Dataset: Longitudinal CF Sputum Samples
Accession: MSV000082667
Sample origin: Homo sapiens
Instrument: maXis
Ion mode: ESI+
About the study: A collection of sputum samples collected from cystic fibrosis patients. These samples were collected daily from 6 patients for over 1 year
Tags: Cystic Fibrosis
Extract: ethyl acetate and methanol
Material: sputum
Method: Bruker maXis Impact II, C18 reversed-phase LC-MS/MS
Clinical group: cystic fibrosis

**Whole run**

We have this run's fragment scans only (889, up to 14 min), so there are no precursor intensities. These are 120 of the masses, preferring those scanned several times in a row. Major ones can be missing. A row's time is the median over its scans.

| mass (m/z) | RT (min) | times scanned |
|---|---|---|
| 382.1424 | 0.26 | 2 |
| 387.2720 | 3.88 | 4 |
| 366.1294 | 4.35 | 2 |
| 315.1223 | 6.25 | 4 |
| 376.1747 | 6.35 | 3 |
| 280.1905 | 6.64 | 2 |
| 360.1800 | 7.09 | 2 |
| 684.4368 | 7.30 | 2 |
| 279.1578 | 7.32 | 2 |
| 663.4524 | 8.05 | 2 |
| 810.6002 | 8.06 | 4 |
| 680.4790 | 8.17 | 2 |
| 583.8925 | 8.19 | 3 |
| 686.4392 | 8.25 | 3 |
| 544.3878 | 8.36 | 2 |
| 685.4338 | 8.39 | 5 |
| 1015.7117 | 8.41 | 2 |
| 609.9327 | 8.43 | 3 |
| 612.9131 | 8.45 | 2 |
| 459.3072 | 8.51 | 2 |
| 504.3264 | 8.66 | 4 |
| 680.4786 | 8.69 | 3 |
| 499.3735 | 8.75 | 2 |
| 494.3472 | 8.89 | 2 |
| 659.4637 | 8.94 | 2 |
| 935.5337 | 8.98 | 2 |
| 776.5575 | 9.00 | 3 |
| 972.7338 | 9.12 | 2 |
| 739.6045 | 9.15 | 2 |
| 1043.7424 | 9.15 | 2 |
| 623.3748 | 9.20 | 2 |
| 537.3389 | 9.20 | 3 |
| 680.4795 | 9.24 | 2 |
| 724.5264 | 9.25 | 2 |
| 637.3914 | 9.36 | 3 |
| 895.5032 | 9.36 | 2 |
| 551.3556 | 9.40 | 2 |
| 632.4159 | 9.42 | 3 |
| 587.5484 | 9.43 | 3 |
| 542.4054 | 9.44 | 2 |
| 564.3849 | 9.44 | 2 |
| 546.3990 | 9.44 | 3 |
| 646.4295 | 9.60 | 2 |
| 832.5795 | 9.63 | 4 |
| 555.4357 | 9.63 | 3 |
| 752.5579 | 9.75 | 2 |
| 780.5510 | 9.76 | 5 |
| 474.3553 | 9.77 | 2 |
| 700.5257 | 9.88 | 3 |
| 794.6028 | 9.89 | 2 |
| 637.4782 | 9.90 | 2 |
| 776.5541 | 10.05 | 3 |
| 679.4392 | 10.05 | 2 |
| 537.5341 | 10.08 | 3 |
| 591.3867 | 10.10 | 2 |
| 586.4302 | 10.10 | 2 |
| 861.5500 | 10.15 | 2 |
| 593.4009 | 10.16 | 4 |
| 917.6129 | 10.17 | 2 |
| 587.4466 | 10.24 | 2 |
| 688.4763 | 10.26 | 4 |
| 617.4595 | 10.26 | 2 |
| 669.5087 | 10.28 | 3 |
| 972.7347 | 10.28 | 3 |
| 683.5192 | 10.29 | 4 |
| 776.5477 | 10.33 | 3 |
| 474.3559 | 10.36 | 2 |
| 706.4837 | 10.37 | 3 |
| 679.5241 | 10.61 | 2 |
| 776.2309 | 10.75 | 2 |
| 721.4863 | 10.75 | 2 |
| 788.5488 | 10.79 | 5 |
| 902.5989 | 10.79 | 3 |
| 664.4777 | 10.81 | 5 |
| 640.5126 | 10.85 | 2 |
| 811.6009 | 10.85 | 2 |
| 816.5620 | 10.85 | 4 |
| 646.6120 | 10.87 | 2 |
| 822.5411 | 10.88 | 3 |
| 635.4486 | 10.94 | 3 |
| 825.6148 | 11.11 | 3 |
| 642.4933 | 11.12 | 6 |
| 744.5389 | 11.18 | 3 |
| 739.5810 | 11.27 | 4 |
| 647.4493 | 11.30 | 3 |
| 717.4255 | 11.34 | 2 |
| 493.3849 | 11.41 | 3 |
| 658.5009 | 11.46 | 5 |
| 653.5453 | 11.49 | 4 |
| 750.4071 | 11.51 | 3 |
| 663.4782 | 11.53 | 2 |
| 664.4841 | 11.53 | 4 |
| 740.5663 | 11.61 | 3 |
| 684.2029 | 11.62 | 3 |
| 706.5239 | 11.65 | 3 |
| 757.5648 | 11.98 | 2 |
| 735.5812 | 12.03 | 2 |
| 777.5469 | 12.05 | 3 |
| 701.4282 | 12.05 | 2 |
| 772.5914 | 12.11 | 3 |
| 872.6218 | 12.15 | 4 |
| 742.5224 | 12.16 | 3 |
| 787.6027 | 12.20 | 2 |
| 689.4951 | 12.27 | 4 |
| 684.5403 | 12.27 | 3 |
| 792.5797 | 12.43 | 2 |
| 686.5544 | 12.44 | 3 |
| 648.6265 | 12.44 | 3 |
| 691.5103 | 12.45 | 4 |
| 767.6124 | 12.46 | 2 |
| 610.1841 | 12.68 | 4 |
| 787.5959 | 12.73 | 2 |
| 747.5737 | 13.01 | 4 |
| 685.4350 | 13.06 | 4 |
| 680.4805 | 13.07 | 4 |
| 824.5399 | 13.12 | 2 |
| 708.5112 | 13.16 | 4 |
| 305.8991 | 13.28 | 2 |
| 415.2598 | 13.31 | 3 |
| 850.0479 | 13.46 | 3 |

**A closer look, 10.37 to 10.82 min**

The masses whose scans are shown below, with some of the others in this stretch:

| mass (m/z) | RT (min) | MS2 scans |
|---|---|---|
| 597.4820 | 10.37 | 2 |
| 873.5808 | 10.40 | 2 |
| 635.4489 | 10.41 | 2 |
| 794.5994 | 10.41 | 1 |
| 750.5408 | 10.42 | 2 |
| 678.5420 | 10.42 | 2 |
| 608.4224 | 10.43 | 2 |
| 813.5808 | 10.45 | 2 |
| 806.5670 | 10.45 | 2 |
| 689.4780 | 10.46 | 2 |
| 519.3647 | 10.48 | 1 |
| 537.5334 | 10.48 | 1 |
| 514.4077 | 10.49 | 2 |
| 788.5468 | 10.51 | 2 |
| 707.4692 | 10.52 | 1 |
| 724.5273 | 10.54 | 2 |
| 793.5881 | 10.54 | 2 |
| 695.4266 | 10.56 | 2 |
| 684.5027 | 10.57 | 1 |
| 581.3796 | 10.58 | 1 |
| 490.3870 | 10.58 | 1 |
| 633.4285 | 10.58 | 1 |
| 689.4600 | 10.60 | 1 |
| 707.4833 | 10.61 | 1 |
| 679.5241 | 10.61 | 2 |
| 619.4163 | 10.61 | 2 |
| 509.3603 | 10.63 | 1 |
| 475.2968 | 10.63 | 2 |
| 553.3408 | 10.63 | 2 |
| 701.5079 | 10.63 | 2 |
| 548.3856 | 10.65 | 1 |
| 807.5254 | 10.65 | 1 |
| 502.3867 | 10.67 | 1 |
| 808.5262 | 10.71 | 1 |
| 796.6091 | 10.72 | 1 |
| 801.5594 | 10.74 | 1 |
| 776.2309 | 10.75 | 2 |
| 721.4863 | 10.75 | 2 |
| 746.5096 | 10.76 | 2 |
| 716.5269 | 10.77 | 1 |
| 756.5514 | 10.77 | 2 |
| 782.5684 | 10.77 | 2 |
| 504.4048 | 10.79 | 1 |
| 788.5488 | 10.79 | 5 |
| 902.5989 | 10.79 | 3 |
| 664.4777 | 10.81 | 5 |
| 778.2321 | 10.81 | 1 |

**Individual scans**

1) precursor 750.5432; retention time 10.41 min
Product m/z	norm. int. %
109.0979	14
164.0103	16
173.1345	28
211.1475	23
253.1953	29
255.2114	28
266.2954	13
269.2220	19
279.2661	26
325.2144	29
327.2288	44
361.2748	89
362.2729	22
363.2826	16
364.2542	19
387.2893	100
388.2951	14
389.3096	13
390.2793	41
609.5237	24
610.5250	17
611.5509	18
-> Ion formula C43H77NO7P+; adduct and structure open. Confidence 0.93. Likely class: Glycerophospholipids.
Peak assignments:
164.0103: C4H7NO4P+
211.1475: C16H19+
253.1953: C19H25+
255.2114: C19H27+
279.2661: C19H35O+
361.2748: C23H37O3+
387.2893: C25H39O3+
609.5237: C41H69O3+
610.5250: C37H73NO3P+

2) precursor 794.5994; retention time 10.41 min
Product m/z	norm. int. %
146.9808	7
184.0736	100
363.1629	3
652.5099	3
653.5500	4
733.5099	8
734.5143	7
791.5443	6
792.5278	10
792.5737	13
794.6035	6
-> Ion C46H85NO7P+, likely [M+H]+ of C46H84NO7P; structure open. Confidence 0.78. Likely class: Glycerophospholipids. A better scan would help confirm this.

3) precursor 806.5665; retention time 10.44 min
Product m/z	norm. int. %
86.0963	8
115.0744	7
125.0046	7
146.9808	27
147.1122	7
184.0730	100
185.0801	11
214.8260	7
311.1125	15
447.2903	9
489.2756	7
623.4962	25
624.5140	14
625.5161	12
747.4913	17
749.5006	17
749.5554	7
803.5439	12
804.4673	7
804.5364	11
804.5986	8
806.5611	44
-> Ion C46H81NO8P+, likely [M+H]+ of C46H80NO8P; structure open. Confidence 0.82. Likely class: Glycerophospholipids.
Peak assignments:
86.0963: C5H12N+
115.0744: C6H11O2+
184.0730: C5H15NO4P+
185.0801: C9H13O4+
489.2756: C28H42O5P+
747.4913: C43H72O8P+ (loss of C3H9N)
806.5611: precursor

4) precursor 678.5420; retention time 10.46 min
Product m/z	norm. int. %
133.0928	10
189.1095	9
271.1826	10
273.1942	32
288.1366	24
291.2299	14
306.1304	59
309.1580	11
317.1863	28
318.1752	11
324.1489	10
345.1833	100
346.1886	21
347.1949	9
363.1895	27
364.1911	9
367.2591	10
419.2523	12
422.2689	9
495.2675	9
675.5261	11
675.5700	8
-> Ranked ion formulas (unconfirmed): C37H77NO7P+ 0.49. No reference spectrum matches.

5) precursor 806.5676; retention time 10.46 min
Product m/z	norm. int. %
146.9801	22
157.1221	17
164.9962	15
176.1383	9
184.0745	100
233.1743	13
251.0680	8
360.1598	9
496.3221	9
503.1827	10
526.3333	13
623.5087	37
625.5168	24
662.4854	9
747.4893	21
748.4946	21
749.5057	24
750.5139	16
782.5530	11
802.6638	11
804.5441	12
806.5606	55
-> Ion C46H81NO8P+, likely [M+H]+ of C46H80NO8P; structure open. Confidence 0.75. Likely class: Glycerophospholipids.
Peak assignments:
157.1221: C9H17O2+
233.1743: C12H25O4+
360.1598: C23H22NO3+
662.4854: C39H69NO5P+
747.4893: C43H72O8P+ (loss of C3H9N)
748.4946: C42H71NO8P+ (loss of C4H10)
749.5057: C43H74O8P+ (loss of C3H7N)
806.5606: precursor

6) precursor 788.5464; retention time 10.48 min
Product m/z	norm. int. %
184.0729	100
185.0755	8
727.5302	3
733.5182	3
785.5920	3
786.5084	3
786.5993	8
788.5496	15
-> Probably PS 36:2, C42H78NO10P, as [M+H]+. Confidence 0.81.
Peak assignments:
184.0729: C5H15NO4P+
788.5496: precursor

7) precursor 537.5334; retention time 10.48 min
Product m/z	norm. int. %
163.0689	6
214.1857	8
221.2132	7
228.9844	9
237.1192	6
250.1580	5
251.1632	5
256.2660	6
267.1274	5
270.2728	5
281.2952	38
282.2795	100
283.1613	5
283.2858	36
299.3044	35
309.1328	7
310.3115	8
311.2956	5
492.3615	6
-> Tentatively N-[2-(hexadecanoylamino)ethyl]hexadecanamide, CCCCCCCCCCCCCCCC(=O)NCCNC(=O)CCCCCCCCCCCCCCC or a related isomer (C34H68N2O2, [M+H]+). Confidence 0.64. Likely class: Fatty Acyls.
Peak assignments:
281.2952: C18H37N2+
282.2795: C18H36NO+
299.3044: C18H39N2O+
310.3115: C20H40NO+
311.2956: C20H39O2+

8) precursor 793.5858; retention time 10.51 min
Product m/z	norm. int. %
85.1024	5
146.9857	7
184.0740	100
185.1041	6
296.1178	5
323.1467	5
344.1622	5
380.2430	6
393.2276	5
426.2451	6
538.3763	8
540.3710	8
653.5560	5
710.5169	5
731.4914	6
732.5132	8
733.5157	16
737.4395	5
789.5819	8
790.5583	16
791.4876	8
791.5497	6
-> Tentatively the lipid SM 40:6;O3 (C45H81N2O7P, [M+H]+). Confidence 0.65.
Peak assignments:
85.1024: C6H13+
185.1041: C5H18N2O3P+
733.5157: C43H74O7P+ (loss of C2H8N2)

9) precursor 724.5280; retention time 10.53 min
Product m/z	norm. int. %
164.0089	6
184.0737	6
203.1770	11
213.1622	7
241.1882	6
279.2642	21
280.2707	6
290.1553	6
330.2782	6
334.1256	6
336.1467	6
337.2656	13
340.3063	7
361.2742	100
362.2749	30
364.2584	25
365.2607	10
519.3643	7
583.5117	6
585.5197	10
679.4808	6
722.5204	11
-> Ion formula C41H75NO7P+; adduct and structure open. Confidence 0.99. Likely class: Glycerophospholipids.
Peak assignments:
164.0089: C4H7NO4P+
203.1770: C15H23+
213.1622: C16H21+
290.1553: C20H20NO+
330.2782: C22H36NO+
361.2742: C23H37O3+
364.2584: C18H39NO4P+
583.5117: C39H67O3+

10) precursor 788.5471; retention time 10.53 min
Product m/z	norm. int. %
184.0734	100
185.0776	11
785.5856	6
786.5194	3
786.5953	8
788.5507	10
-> Tentatively the lipid PC 34:3;O2 (C42H78NO10P, [M+H]+). Confidence 0.64.
Peak assignments:
184.0734: C5H15NO4P+
788.5507: precursor

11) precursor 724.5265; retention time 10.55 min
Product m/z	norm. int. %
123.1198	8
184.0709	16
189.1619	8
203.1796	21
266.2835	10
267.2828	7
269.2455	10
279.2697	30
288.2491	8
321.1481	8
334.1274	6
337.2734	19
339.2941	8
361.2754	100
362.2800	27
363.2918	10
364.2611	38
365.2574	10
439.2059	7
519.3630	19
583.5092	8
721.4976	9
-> Ion formula C41H75NO7P+; adduct and structure open. Confidence 0.99. Likely class: Glycerophospholipids.
Peak assignments:
189.1619: C14H21+
203.1796: C15H23+
266.2835: C18H36N+
269.2455: C17H33O2+
279.2697: C19H35O+
337.2734: C21H37O3+
583.5092: C39H67O3+

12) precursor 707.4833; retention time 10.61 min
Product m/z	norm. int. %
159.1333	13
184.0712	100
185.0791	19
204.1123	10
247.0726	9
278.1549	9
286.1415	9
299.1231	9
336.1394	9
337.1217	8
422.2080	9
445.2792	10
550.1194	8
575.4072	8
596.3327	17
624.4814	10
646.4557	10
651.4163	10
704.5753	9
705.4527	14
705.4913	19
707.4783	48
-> Ranked ion formulas (unconfirmed): C37H72O10P+ 0.13. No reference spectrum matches.

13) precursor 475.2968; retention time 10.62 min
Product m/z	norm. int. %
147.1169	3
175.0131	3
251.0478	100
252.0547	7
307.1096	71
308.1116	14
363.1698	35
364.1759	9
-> Ion C28H44O4P+, likely [M+H]+ of C28H43O4P; structure open.

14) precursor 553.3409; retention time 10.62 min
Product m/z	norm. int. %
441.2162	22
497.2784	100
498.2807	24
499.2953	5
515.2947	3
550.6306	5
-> Ion C32H51NaO4P+, likely [M+Na]+ of C32H51O4P; structure open. This ion alone may not settle the call. Confidence 0.79.
Peak assignments:
441.2162: C24H35NaO4P+
497.2784: C28H43NaO4P+ (loss of C4H8)

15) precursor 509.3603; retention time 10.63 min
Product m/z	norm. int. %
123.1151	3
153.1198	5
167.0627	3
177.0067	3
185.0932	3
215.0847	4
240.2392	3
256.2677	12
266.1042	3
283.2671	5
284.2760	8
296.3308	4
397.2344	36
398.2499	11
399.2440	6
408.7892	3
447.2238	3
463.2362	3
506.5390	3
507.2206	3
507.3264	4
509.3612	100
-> Ion formula probably C31H50NaO4+. This ion alone may not settle the call.

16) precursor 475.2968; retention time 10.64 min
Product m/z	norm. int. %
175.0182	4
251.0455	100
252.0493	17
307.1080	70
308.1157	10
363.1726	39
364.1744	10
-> Ion C28H44O4P+, likely [M+H]+ of C28H43O4P; structure open. Confidence 0.88. Likely class: Organic phosphoric acids and derivatives.
Peak assignments:
251.0455: C12H12O4P+
307.1080: C16H20O4P+
363.1726: C20H28O4P+

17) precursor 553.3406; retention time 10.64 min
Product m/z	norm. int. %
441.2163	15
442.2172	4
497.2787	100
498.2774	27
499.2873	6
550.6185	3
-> Ion C32H51NaO4P+, likely [M+Na]+ of C32H51O4P; structure open. This ion alone may not settle the call. Confidence 0.79.
Peak assignments:
441.2163: C24H35NaO4P+
497.2787: C28H43NaO4P+ (loss of C4H8)

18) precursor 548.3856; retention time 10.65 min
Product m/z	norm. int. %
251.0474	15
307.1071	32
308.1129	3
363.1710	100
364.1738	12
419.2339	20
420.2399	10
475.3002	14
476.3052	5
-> Comes out with scan 14, and together they fit one molecule, C32H51O4P, as [M+Na]+ there and [M+NH4]+ here. That would make the ion C32H55NO4P+.
Peak assignments:
307.1071: C16H20O4P+
363.1710: C20H28O4P+
419.2339: C24H36O4P+
475.3002: C28H44O4P+ (loss of C4H11N)
Ranked candidates for C32H51O4P [M+NH4]+:
CCCCOP(=O)(Oc1ccc(C(C)(C)C)cc1C(C)(C)C)Oc1ccc(C(C)(C)C)cc1C(C)(C)C (in silico) 13%
not listed 87%

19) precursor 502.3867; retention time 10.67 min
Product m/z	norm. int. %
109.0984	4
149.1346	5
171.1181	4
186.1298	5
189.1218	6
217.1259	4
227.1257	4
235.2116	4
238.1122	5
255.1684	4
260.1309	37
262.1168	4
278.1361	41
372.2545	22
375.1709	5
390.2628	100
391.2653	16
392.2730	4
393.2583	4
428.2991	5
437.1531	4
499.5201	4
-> Ion formula probably C31H52NO4+. Confidence 0.60.
Peak assignments:
227.1257: C12H19O4+
278.1361: C15H20NO4+
372.2545: C23H34NO3+
390.2628: C23H36NO4+

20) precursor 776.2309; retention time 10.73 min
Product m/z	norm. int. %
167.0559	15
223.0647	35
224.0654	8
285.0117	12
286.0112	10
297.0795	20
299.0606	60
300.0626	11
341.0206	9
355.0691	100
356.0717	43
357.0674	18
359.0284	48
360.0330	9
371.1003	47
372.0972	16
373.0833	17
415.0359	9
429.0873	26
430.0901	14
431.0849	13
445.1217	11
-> Reads as siloxane background ion. Confidence 0.95.

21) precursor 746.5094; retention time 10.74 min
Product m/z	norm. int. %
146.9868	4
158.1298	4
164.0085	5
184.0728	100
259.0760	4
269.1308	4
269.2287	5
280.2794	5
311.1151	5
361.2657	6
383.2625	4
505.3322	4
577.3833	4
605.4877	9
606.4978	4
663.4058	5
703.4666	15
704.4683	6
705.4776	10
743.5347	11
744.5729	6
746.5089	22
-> Ion formula probably C43H73NO7P+. Confidence 0.58.
Peak assignments:
184.0728: C5H15NO4P+
259.0760: C18H11O2+
703.4666: C41H68O7P+ (loss of C2H5N)
705.4776: C41H70O7P+ (loss of C2H3N)
746.5089: precursor

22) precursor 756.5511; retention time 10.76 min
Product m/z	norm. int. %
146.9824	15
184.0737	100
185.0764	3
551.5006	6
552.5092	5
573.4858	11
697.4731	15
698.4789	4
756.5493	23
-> Ion formula C42H79NO8P+; adduct and structure open. Confidence 1.00. Likely class: Glycerophospholipids.
Peak assignments:
146.9824: C4H4O4P+
551.5006: C35H67O4+
573.4858: C37H65O4+
697.4731: C39H70O8P+ (loss of C3H9N)
756.5493: precursor

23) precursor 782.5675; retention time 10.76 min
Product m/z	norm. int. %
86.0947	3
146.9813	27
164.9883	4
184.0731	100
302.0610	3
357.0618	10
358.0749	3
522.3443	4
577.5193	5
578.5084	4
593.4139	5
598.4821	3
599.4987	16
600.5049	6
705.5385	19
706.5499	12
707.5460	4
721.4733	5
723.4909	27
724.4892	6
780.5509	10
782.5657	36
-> Probably PC 36:4, C44H80NO8P, as [M+H]+. Confidence 0.75.
Peak assignments:
184.0731: C5H15NO4P+
577.5193: C37H69O4+
593.4139: C31H62O8P+
705.5385: C39H78O8P+ (loss of C5H3N)
706.5499: C42H77NO5P+ (loss of C2H4O3)
723.4909: C41H72O8P+ (loss of C3H9N)
724.4892: C40H71NO8P+ (loss of C4H10)
782.5657: precursor

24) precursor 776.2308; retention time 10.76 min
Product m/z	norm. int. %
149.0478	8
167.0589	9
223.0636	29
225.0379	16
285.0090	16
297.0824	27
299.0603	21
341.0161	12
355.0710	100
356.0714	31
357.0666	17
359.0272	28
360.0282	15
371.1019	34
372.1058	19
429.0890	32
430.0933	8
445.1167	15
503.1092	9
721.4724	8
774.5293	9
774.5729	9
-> Reads as siloxane background ion. Confidence 0.95.

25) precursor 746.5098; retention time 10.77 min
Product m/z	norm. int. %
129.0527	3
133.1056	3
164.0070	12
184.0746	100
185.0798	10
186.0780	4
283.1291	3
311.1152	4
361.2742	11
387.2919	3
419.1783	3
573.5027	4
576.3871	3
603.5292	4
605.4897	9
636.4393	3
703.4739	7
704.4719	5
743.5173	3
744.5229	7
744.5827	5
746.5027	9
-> Ion formula probably C43H73NO7P+. Confidence 0.75. Likely class: Glycerophospholipids.
Peak assignments:
361.2742: C23H37O3+
703.4739: C41H68O7P+ (loss of C2H5N)
746.5027: precursor

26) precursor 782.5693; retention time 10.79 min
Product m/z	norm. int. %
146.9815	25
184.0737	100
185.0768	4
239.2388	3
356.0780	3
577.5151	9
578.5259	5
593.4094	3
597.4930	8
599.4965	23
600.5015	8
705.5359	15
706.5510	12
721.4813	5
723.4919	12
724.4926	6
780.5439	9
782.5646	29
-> Ion formula C42H82NNaO8P+; adduct and structure open. Confidence 0.97. Likely class: Glycerophospholipids.
Peak assignments:
146.9815: C2H5NaO4P+
723.4919: C39H73NaO8P+ (loss of C3H9N)
782.5646: precursor

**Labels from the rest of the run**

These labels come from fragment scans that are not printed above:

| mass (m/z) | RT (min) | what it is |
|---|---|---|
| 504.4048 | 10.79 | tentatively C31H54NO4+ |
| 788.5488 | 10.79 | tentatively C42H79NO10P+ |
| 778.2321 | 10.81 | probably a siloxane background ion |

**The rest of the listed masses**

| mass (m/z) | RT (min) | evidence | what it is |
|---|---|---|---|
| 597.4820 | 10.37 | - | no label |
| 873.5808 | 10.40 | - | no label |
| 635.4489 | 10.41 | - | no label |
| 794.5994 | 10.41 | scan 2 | probably C46H84NO7P [M+H]+ |
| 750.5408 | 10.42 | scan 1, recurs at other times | C43H77NO7P+ (perhaps background, or a peak's tail) |
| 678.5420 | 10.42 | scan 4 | no label |
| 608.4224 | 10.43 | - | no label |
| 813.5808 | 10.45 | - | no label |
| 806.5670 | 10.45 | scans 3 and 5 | probably C46H80NO8P [M+H]+ |
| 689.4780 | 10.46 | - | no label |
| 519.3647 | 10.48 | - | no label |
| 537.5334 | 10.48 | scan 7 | tentatively N-[2-(hexadecanoylamino)ethyl]hexadecanamide or an isomer, C34H68N2O2 [M+H]+, usually a lab contaminant |
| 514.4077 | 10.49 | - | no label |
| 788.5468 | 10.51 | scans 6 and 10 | likely PS 36:2, C42H78NO10P [M+H]+ |
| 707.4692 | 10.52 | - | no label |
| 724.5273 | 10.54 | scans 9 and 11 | C41H75NO7P+ |
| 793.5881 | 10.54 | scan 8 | tentatively SM 40:6;O3, C45H81N2O7P [M+H]+ |
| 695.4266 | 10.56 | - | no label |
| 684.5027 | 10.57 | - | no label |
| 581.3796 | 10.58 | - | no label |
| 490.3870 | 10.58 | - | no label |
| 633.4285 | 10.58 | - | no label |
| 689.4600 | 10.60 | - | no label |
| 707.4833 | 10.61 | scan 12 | no label |
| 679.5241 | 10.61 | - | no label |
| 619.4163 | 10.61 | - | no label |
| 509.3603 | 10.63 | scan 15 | tentatively C31H50NaO4+ |
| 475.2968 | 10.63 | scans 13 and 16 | probably C28H43O4P [M+H]+ |
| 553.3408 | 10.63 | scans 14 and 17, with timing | probably [M+Na]+ of the molecule that gives 548.3856 (C32H51O4P) |
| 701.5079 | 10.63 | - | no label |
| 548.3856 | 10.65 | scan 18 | probably C32H51O4P [M+NH4]+ |
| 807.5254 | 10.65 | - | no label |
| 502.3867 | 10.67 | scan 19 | tentatively C31H52NO4+ |
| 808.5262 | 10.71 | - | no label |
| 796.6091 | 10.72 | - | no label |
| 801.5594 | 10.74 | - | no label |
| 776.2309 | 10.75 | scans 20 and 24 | probably a siloxane background ion |
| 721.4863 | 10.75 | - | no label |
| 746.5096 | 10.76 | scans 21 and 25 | tentatively C43H73NO7P+ |
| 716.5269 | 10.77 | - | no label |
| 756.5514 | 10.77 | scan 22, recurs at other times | C42H79NO8P+ (perhaps background, or a peak's tail) |
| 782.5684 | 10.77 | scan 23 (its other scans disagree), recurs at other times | likely PC 36:4, C44H80NO8P [M+H]+ (perhaps background, or a peak's tail) |
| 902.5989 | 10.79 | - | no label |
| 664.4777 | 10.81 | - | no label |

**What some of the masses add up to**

- At 10.65 min, 2 masses probably come from one molecule, C32H51O4P: 548.3856 [M+NH4]+ and 553.3408 [M+Na]+.